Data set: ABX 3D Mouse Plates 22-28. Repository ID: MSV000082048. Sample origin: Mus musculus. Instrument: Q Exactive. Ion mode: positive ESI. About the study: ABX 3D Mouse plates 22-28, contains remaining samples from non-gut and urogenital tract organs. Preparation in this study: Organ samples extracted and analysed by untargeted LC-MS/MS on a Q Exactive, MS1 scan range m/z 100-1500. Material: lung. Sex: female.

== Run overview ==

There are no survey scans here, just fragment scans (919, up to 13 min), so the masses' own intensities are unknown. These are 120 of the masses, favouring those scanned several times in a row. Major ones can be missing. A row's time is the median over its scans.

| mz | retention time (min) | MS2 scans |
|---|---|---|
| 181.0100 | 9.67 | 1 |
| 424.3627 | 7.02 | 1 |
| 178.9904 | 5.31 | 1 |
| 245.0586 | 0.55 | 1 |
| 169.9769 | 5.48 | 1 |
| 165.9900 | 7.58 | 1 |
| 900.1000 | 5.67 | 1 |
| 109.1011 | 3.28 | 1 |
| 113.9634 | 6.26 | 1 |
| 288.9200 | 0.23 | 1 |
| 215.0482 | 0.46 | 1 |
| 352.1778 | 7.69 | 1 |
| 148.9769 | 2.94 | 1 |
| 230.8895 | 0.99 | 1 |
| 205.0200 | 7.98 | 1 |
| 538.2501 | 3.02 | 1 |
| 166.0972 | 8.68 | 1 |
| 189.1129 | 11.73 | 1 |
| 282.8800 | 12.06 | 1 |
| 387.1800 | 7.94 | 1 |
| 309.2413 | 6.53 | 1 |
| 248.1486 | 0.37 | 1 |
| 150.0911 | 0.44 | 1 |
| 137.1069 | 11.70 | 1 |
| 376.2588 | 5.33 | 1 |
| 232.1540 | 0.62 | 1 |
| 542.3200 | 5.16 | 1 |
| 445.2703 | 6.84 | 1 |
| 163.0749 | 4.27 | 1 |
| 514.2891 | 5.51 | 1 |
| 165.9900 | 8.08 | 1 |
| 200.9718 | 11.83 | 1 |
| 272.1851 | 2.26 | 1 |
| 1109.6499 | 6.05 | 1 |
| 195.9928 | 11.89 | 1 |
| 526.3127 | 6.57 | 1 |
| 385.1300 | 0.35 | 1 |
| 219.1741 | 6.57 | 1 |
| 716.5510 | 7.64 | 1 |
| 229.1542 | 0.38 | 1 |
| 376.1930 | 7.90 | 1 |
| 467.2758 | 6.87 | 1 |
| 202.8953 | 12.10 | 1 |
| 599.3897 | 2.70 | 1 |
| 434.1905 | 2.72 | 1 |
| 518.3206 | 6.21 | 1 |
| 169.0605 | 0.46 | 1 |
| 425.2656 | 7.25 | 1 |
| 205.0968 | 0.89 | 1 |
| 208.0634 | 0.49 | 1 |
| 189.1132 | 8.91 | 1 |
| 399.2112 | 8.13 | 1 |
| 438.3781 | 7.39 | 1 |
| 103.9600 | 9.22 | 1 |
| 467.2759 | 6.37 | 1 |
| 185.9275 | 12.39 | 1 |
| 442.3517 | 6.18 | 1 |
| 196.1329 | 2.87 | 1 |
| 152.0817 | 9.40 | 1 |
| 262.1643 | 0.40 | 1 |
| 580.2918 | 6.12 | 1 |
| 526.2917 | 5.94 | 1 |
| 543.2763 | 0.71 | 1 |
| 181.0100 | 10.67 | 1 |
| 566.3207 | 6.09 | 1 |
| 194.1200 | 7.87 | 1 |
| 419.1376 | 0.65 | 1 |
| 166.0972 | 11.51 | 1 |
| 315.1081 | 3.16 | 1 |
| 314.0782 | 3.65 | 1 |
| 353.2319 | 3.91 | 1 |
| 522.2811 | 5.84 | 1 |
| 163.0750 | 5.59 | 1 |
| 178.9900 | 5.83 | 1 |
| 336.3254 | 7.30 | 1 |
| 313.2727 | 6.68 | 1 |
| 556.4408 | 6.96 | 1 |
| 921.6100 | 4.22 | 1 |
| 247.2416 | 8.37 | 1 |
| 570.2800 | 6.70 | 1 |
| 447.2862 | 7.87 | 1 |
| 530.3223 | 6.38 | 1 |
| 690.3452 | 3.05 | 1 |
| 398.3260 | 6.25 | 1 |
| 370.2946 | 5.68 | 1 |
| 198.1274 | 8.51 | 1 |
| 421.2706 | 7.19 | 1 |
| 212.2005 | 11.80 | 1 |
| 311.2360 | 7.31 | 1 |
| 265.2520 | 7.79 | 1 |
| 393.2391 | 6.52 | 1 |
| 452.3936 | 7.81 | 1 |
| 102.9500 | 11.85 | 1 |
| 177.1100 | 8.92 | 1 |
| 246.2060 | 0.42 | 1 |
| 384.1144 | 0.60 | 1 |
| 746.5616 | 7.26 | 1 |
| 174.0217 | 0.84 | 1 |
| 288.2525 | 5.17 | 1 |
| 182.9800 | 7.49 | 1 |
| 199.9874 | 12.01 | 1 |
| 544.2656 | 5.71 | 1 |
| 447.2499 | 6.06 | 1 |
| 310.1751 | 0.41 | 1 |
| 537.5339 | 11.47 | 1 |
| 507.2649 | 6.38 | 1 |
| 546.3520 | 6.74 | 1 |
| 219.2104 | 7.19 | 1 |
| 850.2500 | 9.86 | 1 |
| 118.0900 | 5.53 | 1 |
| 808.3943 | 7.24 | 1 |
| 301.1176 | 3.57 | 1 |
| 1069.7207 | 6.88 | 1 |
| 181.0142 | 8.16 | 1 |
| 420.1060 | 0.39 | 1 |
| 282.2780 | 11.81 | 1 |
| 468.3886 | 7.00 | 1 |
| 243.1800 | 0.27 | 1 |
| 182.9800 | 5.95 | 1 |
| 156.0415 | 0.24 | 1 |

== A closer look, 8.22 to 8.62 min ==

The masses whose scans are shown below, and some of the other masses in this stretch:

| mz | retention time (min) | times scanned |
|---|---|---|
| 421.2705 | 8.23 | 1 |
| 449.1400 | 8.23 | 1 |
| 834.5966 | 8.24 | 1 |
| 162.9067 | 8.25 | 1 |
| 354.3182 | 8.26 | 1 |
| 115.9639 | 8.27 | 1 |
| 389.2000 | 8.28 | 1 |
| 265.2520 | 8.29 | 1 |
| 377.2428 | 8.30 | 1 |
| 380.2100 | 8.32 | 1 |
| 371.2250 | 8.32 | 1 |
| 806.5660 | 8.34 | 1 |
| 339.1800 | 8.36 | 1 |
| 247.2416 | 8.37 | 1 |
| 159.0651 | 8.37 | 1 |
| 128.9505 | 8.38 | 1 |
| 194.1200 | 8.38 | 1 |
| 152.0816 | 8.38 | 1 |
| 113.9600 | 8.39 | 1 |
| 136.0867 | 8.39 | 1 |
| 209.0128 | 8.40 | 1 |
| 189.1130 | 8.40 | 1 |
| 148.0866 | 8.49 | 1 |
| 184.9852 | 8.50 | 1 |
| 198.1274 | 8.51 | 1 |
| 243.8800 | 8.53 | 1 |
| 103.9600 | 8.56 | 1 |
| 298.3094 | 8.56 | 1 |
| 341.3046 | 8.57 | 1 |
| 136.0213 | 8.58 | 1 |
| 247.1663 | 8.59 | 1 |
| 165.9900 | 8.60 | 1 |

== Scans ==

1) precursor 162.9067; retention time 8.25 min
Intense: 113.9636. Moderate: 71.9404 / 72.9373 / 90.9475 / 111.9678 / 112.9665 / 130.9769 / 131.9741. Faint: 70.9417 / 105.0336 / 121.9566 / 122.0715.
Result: Reads as inorganic or metal-containing ion. (p = 0.80)

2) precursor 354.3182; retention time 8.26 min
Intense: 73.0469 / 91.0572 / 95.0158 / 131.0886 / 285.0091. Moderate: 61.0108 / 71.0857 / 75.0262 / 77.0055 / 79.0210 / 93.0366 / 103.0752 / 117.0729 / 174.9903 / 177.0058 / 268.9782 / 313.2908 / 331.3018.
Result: Small ions: 103.0752 C5H11O2+, 71.0857 C5H11+. No confident formula. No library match.

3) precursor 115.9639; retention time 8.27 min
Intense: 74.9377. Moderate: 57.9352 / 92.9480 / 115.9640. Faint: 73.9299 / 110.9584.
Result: Reads as inorganic or metal-containing ion. (p = 0.80)

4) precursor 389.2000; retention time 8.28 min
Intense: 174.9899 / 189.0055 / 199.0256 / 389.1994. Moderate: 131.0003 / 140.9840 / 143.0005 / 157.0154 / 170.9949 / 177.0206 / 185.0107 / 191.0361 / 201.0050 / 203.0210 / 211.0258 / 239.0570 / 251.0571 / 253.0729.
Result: Reads as metal adduct ion. (p = 0.86)

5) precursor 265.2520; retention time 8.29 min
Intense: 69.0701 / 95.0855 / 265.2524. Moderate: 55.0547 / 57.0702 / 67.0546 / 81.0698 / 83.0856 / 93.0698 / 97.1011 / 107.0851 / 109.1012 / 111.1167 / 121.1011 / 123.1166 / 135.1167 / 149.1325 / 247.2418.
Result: Assigned product ions: 135.1167 C10H15+, 121.1011 C9H13+, 95.0855 C7H11+, 83.0856 C6H11+, 81.0698 C6H9+, 69.0701 C5H9+. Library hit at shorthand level: FA 18:1 | C18H34O2 | [M+H-H2O]+. The chain is known only by its carbons and double bonds. Belongs to fatty acid.

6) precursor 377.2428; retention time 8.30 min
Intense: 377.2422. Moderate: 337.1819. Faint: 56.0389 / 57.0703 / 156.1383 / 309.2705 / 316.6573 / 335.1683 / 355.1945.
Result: Ion formula probably C21H33N2O4+. This scan alone may not settle the call.

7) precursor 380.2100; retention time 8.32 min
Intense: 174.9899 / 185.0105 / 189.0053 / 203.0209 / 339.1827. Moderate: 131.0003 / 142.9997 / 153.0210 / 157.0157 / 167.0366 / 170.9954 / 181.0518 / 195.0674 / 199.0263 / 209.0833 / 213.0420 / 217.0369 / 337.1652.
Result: Reads as metal adduct ion. (p = 0.87)

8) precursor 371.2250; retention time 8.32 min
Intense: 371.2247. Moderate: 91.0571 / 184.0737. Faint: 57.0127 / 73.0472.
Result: Reads as siloxane background ion. This scan alone may not settle the call. (p = 0.93)

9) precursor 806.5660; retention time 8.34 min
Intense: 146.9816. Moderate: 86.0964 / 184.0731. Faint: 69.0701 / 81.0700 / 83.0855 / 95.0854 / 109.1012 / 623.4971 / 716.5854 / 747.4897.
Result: Fragment formulas: 146.9816 C2H5NaO4P+, 109.1012 C8H13+, 95.0854 C7H11+, 86.0964 C5H12N+, 81.0700 C6H9+. Likely formula C44H82NO8P ([M+Na]+, ion C44H82NNaO8P+). (p = 0.81) Likely class: Glycerophospholipids.

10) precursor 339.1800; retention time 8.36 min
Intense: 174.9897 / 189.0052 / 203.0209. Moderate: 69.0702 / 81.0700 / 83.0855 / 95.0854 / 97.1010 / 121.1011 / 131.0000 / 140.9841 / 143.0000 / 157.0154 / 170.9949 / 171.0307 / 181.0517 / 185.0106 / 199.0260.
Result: Small ions: 97.1010 C7H13+, 95.0854 C7H11+, 83.0855 C6H11+, 81.0700 C6H9+, 69.0702 C5H9+. No confident formula. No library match.

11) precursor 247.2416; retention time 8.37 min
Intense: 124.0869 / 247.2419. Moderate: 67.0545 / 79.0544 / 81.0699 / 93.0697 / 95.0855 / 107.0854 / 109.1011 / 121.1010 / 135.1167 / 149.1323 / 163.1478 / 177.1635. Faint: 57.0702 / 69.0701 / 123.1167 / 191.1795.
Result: Comes out with scan 5, and the two masses fit one molecule, C18H34O2, as [M+H-H2O]+ there and [M+H-2H2O]+ here. The ion is then C18H31+.
Chance of each structure:
- octadeca-7,9,12-trien-6-ol, CCCCCC=CCC=CC=CC(O)CCCCC as [M+H-H2O]+ 0.16
- octadeca-9,12,15-trien-8-ol, CCC=CCC=CCC=CC(O)CCCCCCC as [M+H-H2O]+ 0.08
- octadeca-3,6,9,12-tetraene, CCC=CCC=CCC=CCC=CCCCCC as [M+H]+ 0.06
- something else 0.70

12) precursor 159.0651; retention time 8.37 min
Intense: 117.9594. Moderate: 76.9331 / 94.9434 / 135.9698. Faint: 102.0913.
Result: Reads as inorganic or metal-containing ion. (p = 0.80)

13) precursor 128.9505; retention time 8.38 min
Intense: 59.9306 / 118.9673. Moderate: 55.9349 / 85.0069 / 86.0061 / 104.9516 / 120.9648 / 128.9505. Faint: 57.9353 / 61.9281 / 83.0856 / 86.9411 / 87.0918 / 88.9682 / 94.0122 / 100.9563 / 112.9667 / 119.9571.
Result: Reads as inorganic or metal-containing ion. (p = 0.80)

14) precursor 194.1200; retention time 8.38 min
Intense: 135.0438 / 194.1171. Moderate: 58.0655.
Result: Assigned ions: 135.0438 C8H7O2+, 58.0655 C3H8N+. Likely formula C11H15NO2 ([M+H]+, ion C11H16NO2+). (p = 0.87).
Chance of each structure for C11H15NO2 [M+H]+:
- Butyl 4-aminobenzoate, CCCCOC(=O)c1ccc(N)cc1 0.36
- pentyl pyridine-4-carboxylate, CCCCCOC(=O)c1ccncc1 0.04
- something else 0.60

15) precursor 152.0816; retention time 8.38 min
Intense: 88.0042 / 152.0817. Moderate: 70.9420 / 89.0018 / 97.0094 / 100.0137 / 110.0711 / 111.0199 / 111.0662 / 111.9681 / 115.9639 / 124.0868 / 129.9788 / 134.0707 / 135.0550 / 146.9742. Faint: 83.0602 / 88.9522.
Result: Losses from the precursor: NH3 to 135.0550, H2O to 134.0707, CO to 124.0868, C2H2O to 110.0711. Fragments: 134.0707 C7H8N3+, 124.0868 C6H10N3+, 110.0711 C5H8N3+. Ion formula probably C7H10N3O+.

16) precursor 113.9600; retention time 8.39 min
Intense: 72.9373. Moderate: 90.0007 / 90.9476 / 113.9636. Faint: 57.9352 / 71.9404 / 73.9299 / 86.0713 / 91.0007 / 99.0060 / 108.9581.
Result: Reads as inorganic or metal-containing ion. (p = 0.80)

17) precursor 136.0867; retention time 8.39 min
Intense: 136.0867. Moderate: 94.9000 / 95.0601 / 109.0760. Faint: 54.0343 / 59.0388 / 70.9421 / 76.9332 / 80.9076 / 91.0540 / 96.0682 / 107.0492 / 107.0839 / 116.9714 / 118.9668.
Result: Losses from the precursor: HCN to 109.0760. Fragment formulas: 109.0760 C6H9N2+, 95.0601 C5H7N2+, 54.0343 C3H4N+. Composition C7H10N3+; not identified further.

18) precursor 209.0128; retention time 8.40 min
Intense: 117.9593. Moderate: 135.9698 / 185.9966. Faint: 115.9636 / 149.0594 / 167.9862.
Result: Reads as inorganic or metal-containing ion. (p = 0.80)

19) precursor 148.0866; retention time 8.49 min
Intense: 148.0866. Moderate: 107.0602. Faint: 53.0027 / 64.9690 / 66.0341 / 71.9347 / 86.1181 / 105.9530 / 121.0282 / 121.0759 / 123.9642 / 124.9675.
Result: Losses from the precursor: HCN to 121.0759. Fragment formulas: 121.0759 C7H9N2+, 107.0602 C6H7N2+, 66.0341 C4H4N+. Ion formula probably C8H10N3+.

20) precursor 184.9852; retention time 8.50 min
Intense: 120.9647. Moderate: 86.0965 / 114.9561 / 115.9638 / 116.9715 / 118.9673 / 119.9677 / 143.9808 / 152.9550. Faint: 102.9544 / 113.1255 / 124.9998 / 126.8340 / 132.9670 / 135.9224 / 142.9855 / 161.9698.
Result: Reads as inorganic or metal-containing ion. (p = 0.80)

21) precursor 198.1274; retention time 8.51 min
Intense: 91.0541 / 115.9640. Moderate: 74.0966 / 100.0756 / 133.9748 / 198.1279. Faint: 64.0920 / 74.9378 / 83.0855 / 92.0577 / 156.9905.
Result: Fragments: 91.0541 C7H7+, 83.0855 C6H11+. Composition C14H16N+; not identified further.

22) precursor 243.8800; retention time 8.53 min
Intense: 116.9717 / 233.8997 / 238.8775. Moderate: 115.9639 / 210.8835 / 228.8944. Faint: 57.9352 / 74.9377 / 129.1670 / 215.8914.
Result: Reads as inorganic or metal-containing ion. (p = 0.80)

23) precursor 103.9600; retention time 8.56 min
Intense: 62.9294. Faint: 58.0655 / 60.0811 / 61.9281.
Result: Reads as inorganic or metal-containing ion. This scan alone may not settle the call. (p = 0.78)

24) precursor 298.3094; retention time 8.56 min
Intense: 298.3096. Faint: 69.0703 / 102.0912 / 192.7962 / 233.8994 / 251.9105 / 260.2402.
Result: Fragment formulas: 102.0912 C5H12NO+, 69.0703 C5H9+. Ion formula probably C19H40NO+.

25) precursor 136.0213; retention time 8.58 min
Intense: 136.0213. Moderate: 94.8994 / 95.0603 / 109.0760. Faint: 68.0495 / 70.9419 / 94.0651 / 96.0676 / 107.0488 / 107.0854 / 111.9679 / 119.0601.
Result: No confident formula. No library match.

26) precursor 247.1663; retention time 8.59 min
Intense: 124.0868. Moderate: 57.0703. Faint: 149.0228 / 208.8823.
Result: Ion formula probably C12H19N6+. This scan alone may not settle the call. (p = 0.90)

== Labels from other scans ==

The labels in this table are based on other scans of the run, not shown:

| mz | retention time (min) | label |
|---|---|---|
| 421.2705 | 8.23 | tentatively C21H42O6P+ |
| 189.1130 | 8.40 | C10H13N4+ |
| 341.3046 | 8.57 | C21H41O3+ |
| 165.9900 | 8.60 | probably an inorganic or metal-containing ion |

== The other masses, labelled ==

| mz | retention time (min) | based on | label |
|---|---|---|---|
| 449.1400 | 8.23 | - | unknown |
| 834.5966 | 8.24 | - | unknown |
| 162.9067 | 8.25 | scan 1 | probably an inorganic or metal-containing ion |
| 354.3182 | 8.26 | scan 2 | unknown |
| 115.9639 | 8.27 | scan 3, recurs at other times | probably an inorganic or metal-containing ion (perhaps background, or a peak's tail) |
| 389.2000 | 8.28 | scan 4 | probably a metal adduct ion |
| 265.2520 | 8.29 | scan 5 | putatively FA 18:1, C18H34O2 [M+H-H2O]+ |
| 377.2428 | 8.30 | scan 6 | tentatively C21H33N2O4+ |
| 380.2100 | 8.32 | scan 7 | probably a metal adduct ion |
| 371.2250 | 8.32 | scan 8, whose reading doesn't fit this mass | unknown |
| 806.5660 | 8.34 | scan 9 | probably C44H82NO8P [M+Na]+ |
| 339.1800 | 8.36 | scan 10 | unknown |
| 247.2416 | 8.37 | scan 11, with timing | probably [M+H-2H2O]+ of the molecule that gives 265.2520 (putatively FA 18:1) |
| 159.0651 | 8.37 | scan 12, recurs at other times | probably an inorganic or metal-containing ion (perhaps background, or a peak's tail) |
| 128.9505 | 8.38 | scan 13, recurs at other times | probably an inorganic or metal-containing ion (perhaps background, or a peak's tail) |
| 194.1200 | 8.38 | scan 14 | probably C11H15NO2 [M+H]+ |
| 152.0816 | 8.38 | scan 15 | tentatively C7H10N3O+ |
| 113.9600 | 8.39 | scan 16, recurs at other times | probably an inorganic or metal-containing ion (perhaps background, or a peak's tail) |
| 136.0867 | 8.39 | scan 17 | probably C7H10N3+ |
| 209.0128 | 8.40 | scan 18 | probably an inorganic or metal-containing ion |
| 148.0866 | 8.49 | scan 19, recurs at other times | tentatively C8H10N3+ (perhaps background, or a peak's tail) |
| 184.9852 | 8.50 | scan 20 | probably an inorganic or metal-containing ion |
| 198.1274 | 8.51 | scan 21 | probably C14H16N+ |
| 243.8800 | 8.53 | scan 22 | probably an inorganic or metal-containing ion |
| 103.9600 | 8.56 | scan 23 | probably an inorganic or metal-containing ion |
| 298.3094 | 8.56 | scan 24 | tentatively C19H40NO+ |
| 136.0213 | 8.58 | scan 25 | unknown |
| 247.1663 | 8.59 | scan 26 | tentatively C12H19N6+ |

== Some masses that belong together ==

- At 8.29 min, 2 masses probably come from one molecule, putatively FA 18:1 (C18H34O2): 265.2520 [M+H-H2O]+ and 247.2416 [M+H-2H2O]+.